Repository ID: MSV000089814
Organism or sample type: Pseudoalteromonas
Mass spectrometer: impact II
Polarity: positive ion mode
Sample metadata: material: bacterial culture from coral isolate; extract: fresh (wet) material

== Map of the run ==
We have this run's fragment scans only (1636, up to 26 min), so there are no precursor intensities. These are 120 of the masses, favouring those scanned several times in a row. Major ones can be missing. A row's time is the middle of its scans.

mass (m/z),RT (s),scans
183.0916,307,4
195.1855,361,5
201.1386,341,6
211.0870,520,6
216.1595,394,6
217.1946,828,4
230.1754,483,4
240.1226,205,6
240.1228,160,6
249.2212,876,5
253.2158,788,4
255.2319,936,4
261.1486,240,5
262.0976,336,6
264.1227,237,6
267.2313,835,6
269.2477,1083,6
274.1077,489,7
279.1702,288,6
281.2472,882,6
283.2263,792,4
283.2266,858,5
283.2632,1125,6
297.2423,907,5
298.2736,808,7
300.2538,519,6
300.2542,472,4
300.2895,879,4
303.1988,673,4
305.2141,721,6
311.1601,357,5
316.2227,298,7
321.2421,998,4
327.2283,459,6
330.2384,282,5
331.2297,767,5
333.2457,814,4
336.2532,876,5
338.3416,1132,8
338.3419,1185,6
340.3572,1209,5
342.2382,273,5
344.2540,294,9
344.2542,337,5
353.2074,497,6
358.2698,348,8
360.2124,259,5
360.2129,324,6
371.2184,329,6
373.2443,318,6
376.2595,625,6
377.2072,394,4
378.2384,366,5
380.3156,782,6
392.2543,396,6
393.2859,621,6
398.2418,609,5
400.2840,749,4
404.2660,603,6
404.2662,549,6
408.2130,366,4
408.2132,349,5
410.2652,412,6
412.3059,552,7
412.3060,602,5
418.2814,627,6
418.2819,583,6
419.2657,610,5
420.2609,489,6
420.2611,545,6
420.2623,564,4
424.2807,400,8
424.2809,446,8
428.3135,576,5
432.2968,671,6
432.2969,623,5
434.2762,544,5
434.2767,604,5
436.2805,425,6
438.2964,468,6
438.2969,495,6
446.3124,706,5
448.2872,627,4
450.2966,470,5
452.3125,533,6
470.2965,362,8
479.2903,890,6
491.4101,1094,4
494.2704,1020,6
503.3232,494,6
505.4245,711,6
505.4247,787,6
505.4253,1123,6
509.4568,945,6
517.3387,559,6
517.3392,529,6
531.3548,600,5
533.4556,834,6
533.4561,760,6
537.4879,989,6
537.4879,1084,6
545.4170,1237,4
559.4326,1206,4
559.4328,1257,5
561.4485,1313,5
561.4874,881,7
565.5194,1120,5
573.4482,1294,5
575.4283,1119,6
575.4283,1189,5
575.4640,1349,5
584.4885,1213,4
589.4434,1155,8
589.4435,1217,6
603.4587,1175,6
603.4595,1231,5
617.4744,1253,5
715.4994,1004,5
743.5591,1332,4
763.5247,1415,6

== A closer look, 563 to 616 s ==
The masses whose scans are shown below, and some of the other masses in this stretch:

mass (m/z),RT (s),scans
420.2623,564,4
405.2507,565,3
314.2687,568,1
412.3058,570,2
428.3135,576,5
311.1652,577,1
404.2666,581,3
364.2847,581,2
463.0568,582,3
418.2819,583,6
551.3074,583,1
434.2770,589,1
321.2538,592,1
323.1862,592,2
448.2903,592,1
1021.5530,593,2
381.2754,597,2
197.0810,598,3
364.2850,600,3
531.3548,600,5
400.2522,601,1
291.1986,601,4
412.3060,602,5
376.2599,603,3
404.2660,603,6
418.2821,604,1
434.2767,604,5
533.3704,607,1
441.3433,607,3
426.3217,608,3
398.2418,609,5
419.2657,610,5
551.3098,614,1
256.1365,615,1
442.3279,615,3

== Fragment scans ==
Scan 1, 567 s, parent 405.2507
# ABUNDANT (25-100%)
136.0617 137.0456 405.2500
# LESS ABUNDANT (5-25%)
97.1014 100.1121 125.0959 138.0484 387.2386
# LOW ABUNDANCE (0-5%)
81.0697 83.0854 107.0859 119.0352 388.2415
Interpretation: Ion formula probably C21H33N4O4+. This scan alone may not settle the call.
Assigned peaks: m/z 97.1014 C7H13+; m/z 100.1121 C6H14N+; m/z 125.0959 C8H13O+; m/z 137.0456 C5H5N4O+; m/z 387.2386 C21H31N4O3+; m/z 405.2500 precursor

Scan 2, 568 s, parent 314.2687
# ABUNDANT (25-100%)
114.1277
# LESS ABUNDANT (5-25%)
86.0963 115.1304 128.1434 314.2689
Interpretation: Ion formula C18H36NO3+; adduct and structure open.
Assigned peaks: m/z 86.0963 C5H12N+; m/z 114.1277 C7H16N+; m/z 128.1434 C8H18N+; m/z 314.2689 precursor
Candidates for C18H35NO3 [M+H]+, with the chance of each: CCCCCC=C(O)C[N+](CCC)(CCC)CC(C)C(=O)[O-]: 12%; C=CCCCCC(O)C[N+](CCC)(CCC)CC(C)C(=O)[O-]: 6%; CC=CCCCC(O)C[N+](CCC)(CCC)CC(C)C(=O)[O-]: 6%; other: 76%

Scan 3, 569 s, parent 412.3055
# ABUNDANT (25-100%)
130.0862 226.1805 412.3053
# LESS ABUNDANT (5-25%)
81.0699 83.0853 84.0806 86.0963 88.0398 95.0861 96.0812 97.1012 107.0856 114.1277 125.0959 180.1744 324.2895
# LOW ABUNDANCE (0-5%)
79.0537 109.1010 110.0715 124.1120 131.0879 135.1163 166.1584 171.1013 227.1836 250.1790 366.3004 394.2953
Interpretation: Ion formula C23H42NO5+; adduct and structure open.
Assigned peaks: m/z 79.0537 C6H7+; m/z 81.0699 C6H9+; m/z 83.0853 C6H11+; m/z 84.0806 C5H10N+; m/z 86.0963 C5H12N+; m/z 88.0398 C3H6NO2+; m/z 95.0861 C7H11+; m/z 96.0812 C6H10N+; m/z 97.1012 C7H13+; m/z 107.0856 C8H11+; m/z 109.1010 C8H13+; m/z 114.1277 C7H16N+; m/z 124.1120 C8H14N+; m/z 125.0959 C8H13O+; m/z 130.0862 C6H12NO2+; m/z 135.1163 C10H15+; m/z 166.1584 C11H20N+; m/z 171.1013 C9H15O3+; m/z 180.1744 C12H22N+; m/z 226.1805 C13H24NO2+; m/z 250.1790 C15H24NO2+; m/z 324.2895 C20H38NO2+; m/z 366.3004 C22H40NO3+; m/z 394.2953 C23H40NO4+; m/z 412.3053 precursor

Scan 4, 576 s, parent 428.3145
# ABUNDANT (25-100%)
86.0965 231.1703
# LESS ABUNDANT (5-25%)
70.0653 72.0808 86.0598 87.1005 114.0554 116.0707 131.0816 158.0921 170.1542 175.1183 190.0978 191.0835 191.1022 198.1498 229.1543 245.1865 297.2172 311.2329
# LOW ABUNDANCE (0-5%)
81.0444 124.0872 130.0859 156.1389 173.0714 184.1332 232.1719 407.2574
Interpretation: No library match. No formula scored well. Small ions: 170.1542 C10H20NO+, 158.0921 C6H12N3O2+, 131.0816 C5H11N2O2+, 116.0707 C5H10NO2+, 114.0554 C5H8NO2+, 86.0965 C5H12N+, 86.0598 C4H8NO+, 72.0808 C4H10N+, 70.0653 C4H8N+. Often a marker: 86.0965 (leucine or isoleucine immonium); isomers are possible.

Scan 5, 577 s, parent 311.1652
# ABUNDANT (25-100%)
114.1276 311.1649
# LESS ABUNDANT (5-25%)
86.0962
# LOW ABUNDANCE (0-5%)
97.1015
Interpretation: Ion formula probably C15H28NaO3S+. This ion alone may not settle the call. Some main peaks are unassigned, so the spectrum may be mixed.

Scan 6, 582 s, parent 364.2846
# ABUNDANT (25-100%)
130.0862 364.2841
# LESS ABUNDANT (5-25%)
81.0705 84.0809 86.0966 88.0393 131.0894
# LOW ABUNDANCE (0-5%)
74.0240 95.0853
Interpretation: Ion formula C22H38NO3+; adduct and structure open.
Assigned peaks: m/z 81.0705 C6H9+; m/z 84.0809 C5H10N+; m/z 86.0966 C5H12N+; m/z 88.0393 C3H6NO2+; m/z 130.0862 C6H12NO2+; m/z 364.2841 precursor

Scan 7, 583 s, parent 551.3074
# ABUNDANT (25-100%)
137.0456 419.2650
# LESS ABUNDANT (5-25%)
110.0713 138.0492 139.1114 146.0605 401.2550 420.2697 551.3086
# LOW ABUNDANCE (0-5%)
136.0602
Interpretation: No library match. Tentative formulas, best first: C27H43N4O8+, score 0.24. Mass differences fit C5H8O4 to 419.2650. Small ions: 139.1114 C9H15O+, 137.0456 C5H5N4O+, 110.0713 C5H8N3+.

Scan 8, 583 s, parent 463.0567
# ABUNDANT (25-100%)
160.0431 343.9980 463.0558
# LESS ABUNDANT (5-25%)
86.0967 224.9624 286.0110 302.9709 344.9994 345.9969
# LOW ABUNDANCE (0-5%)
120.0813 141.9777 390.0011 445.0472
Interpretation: Ion formula probably C19H19N4O4S3+.
Assigned peaks: m/z 86.0967 C5H12N+; m/z 120.0813 C8H10N+; m/z 141.9777 C5H4NS2+; m/z 160.0431 C6H10NO2S+; m/z 302.9709 C13H7N2OS3+; m/z 343.9980 C15H10N3OS3+; m/z 345.9969 C11H12N3O4S3+; m/z 445.0472 C19H17N4O3S3+; m/z 463.0558 precursor
Candidates for C19H18N4O4S3 [M+H]+, with the chance of each: O=C(NCC(O)CO)C1CSC(c2csc(-c3csc(-c4ccccc4O)n3)n2)=N1 (in silico): 17%; other: 83%

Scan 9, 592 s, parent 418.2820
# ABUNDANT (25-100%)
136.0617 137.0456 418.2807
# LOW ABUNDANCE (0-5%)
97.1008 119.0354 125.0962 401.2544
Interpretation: Ion C22H36N5O3+, likely [M+H]+ of C22H35N5O3; structure open.
Assigned peaks: m/z 136.0617 C5H6N5+; m/z 137.0456 C5H5N4O+; m/z 418.2807 precursor
Candidates for C22H35N5O3 [M+H]+, with the chance of each: O=C(O)CCCCCCCCCCCCCCCC(=O)Nc1ncnc2nc[nH]c12 (in silico): 16%; CCCCCCCCCCCC(=O)Nc1ncnc2c1ncn2C1CCC(CO)O1: 7%; other: 77%

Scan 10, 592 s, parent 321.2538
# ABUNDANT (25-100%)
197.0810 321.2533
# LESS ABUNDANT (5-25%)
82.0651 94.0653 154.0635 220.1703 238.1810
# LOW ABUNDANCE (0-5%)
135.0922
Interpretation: Ion formula probably C19H33N2O2+. This scan alone may not settle the call.

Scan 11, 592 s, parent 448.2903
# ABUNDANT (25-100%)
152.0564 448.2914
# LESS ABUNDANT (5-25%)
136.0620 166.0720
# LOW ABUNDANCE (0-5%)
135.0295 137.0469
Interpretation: Ion C23H38N5O4+, likely [M+H]+ of C23H37N5O4; structure open.
Assigned peaks: m/z 135.0295 C5H3N4O+; m/z 136.0620 C5H6N5+; m/z 152.0564 C5H6N5O+; m/z 166.0720 C6H8N5O+; m/z 448.2914 precursor
Candidates for C23H37N5O4 [M+H]+, with the chance of each: O=C(O)CCCCCCCCCCCCCCCCC(=O)Nc1nc2[nH]cnc2c(=O)[nH]1 (in silico): 14%; CCCCCCC(=O)CC(CC(=O)CCCCCC)OCn1cnc2c(=O)[nH]c(N)nc21: 5%; other: 81%

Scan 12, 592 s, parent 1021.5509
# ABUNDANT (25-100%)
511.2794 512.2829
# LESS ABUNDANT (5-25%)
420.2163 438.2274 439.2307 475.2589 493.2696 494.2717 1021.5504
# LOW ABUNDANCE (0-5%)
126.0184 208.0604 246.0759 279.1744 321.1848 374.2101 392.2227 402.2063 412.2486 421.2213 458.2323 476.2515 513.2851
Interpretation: Ion formula C58H77N4O12+; adduct and structure open.
Assigned peaks: m/z 246.0759 C13H12NO4+; m/z 392.2227 C25H30NO3+; m/z 420.2163 C26H30NO4+; m/z 438.2274 C26H32NO5+; m/z 511.2794 C29H39N2O6+; m/z 1021.5504 precursor

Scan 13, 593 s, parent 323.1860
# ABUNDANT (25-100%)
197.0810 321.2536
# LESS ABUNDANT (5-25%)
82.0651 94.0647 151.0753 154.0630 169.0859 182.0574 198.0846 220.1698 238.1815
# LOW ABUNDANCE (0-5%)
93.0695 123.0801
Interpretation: Ion C18H27O5+, likely [M+H]+ of C18H26O5; structure open.
Assigned peaks: m/z 151.0753 C9H11O2+; m/z 154.0630 C8H10O3+•; m/z 169.0859 C9H13O3+; m/z 197.0810 C10H13O4+
Candidates for C18H26O5 [M+H]+, with the chance of each: COC1=C(OC)C(=O)C(CCCCCCCCC=O)=C(C)C1=O: 33%; COc1c(O)c(C)c(CC=C(C)CCCC(C)=O)c(O)c1OC (in silico): 5%; 4-methyl-6-(2,3,4,5-tetramethoxy-6-methylphenyl)hex-4-enal, COc1c(C)c(CC=C(C)CCC=O)c(OC)c(OC)c1OC: 4%; other: 58%

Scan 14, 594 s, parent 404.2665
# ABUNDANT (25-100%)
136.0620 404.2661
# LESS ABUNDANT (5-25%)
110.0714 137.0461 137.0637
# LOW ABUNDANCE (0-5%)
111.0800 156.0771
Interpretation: Ion C21H34N5O3+, likely [M+H]+ of C21H33N5O3; structure open. Class: Imidazopyrimidines.
Assigned peaks: m/z 110.0714 C5H8N3+; m/z 136.0620 C5H6N5+; m/z 137.0461 C5H5N4O+; m/z 404.2661 precursor
Candidates for C21H33N5O3 [M+H]+, with the chance of each: O=C(O)CCCCCCCCCCCCCCC(=O)Nc1ncnc2nc[nH]c12 (in silico): 20%; other: 80%

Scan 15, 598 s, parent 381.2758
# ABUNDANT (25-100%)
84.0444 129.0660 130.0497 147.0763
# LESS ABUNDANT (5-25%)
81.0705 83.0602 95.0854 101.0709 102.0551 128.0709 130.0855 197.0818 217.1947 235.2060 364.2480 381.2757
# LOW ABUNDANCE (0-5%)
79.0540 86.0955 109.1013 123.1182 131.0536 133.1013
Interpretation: Ion formula C21H37N2O4+; adduct and structure open. Class: Carboxylic acids and derivatives.
Assigned peaks: m/z 79.0540 C6H7+; m/z 81.0705 C6H9+; m/z 83.0602 C4H7N2+; m/z 84.0444 C4H6NO+; m/z 95.0854 C7H11+; m/z 101.0709 C4H9N2O+; m/z 102.0551 C4H8NO2+; m/z 128.0709 C6H10NO2+; m/z 129.0660 C5H9N2O2+; m/z 130.0497 C5H8NO3+; m/z 130.0855 C6H12NO2+; m/z 133.1013 C10H13+; m/z 147.0763 C5H11N2O3+; m/z 217.1947 C16H25+; m/z 235.2060 C16H27O+; m/z 364.2480 C21H34NO4+; m/z 381.2757 precursor

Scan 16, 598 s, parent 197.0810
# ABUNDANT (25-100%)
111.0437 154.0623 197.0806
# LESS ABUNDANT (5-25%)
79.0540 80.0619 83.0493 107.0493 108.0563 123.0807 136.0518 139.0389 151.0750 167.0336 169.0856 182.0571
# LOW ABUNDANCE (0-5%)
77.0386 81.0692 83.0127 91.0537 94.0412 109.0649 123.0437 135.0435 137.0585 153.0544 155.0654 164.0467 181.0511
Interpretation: Ion C10H13O4+, likely [M+H]+ of C10H12O4; structure open.
Assigned peaks: m/z 77.0386 C6H5+; m/z 79.0540 C6H7+; m/z 81.0692 C6H9+; m/z 83.0127 C4H3O2+; m/z 83.0493 C5H7O+; m/z 91.0537 C7H7+; m/z 107.0493 C7H7O+; m/z 108.0563 C7H8O+•; m/z 109.0649 C7H9O+; m/z 111.0437 C6H7O2+; m/z 123.0437 C7H7O2+; m/z 123.0807 C8H11O+; m/z 135.0435 C8H7O2+; m/z 136.0518 C8H8O2+•; m/z 139.0389 C7H7O3+; m/z 151.0750 C9H11O2+; m/z 153.0544 C8H9O3+; m/z 154.0623 C8H10O3+•; m/z 164.0467 C9H8O3+•; m/z 167.0336 C8H7O4+; m/z 169.0856 C9H13O3+; m/z 182.0571 C9H10O4+•; m/z 197.0806 precursor

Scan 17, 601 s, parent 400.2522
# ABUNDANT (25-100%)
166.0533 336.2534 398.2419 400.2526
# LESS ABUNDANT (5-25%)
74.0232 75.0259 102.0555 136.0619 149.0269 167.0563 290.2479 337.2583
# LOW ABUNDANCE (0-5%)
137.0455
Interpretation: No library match. No formula scored well. Small ions: 102.0555 C4H8NO2+, 74.0232 C2H4NO2+.

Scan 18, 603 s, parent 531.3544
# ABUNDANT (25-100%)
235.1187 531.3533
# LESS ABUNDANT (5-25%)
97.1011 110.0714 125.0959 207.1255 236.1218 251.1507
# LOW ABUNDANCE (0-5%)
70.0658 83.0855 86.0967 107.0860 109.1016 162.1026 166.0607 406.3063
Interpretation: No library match. Tentative formulas, best first: C29H47N4O5+, score 0.11. Small ions: 125.0959 C8H13O+, 97.1011 C7H13+.

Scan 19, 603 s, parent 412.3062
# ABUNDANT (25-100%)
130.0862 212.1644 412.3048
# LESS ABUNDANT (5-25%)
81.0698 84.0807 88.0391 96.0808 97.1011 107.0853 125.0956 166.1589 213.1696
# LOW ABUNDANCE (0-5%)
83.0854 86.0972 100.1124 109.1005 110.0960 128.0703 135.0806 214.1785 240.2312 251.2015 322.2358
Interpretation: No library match. Tentative formulas, best first: C23H42NO5+, score 0.67. Assuming C23H42NO5+: peaks explained: 240.2312 C15H30NO+, 212.1644 C12H22NO2+, 166.1589 C11H20N+, 135.0806 C9H11O+, 130.0862 C6H12NO2+, 128.0703 C6H10NO2+, 125.0956 C8H13O+, 110.0960 C7H12N+, 109.1005 C8H13+, 107.0853 C8H11+, 100.1124 C6H14N+, 97.1011 C7H13+, 96.0808 C6H10N+, 88.0391 C3H6NO2+, 86.0972 C5H12N+, 84.0807 C5H10N+, 83.0854 C6H11+, 81.0698 C6H9+.

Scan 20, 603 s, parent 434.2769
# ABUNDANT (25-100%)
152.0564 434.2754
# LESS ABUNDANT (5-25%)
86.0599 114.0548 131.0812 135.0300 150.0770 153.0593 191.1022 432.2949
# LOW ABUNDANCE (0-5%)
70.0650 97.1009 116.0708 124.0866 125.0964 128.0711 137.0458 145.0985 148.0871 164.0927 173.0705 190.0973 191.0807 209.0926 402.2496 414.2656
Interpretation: Ion C22H36N5O4+, likely [M+H]+ of C22H35N5O4; structure open.
Assigned peaks: m/z 86.0599 C4H8NO+; m/z 97.1009 C7H13+; m/z 114.0548 C5H8NO2+; m/z 131.0812 C5H11N2O2+; m/z 135.0300 C5H3N4O+; m/z 137.0458 C5H5N4O+; m/z 150.0770 C6H8N5+; m/z 152.0564 C5H6N5O+; m/z 173.0705 C10H9N2O+; m/z 191.1022 C7H15N2O4+; m/z 434.2754 precursor
Candidates for C22H35N5O4 [M+H]+, with the chance of each: O=C(O)CCCCCCCCCCCCCCCC(=O)Nc1nc2[nH]cnc2c(=O)[nH]1 (in silico): 19%; other: 81%

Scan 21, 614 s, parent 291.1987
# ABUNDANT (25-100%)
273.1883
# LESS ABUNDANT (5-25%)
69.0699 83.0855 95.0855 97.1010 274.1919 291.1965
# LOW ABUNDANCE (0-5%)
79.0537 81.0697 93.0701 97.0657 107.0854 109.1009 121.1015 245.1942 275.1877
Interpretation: Ion formula probably C15H31O3S+. This scan alone may not settle the call.
Assigned peaks: m/z 69.0699 C5H9+; m/z 81.0697 C6H9+; m/z 83.0855 C6H11+; m/z 95.0855 C7H11+; m/z 97.1010 C7H13+; m/z 273.1883 C15H29O2S+; m/z 291.1965 precursor

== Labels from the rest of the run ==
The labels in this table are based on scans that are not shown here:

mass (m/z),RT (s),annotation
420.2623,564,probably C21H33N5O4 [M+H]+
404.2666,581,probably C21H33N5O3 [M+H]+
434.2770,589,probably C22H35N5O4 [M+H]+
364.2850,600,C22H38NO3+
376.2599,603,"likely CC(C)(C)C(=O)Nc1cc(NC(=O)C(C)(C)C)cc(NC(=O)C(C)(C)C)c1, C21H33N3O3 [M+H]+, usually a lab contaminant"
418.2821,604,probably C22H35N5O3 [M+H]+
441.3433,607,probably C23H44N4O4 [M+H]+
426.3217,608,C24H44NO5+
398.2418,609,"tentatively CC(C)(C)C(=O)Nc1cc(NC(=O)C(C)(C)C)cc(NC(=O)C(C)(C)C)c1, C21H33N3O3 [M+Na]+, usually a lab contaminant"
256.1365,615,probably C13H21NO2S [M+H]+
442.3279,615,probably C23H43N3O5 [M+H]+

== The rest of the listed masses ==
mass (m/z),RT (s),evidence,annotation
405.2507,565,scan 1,tentatively C21H33N4O4+
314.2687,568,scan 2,C18H36NO3+
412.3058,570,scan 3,C23H42NO5+
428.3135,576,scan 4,unknown
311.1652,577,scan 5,tentatively C15H28NaO3S+ (the spectrum may be mixed)
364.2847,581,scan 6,C22H38NO3+
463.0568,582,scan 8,tentatively C19H19N4O4S3+
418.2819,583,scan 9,probably C22H35N5O3 [M+H]+
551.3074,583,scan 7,unknown
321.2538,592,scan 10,tentatively C19H33N2O2+
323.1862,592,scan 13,probably C18H26O5 [M+H]+
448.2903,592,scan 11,probably C23H37N5O4 [M+H]+
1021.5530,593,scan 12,C58H77N4O12+
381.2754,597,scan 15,C21H37N2O4+
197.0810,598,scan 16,probably C10H12O4 [M+H]+
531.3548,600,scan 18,unknown
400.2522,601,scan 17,unknown
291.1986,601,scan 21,tentatively C15H31O3S+
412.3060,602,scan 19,unknown
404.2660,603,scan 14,probably C21H33N5O3 [M+H]+
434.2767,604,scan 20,probably C22H35N5O4 [M+H]+
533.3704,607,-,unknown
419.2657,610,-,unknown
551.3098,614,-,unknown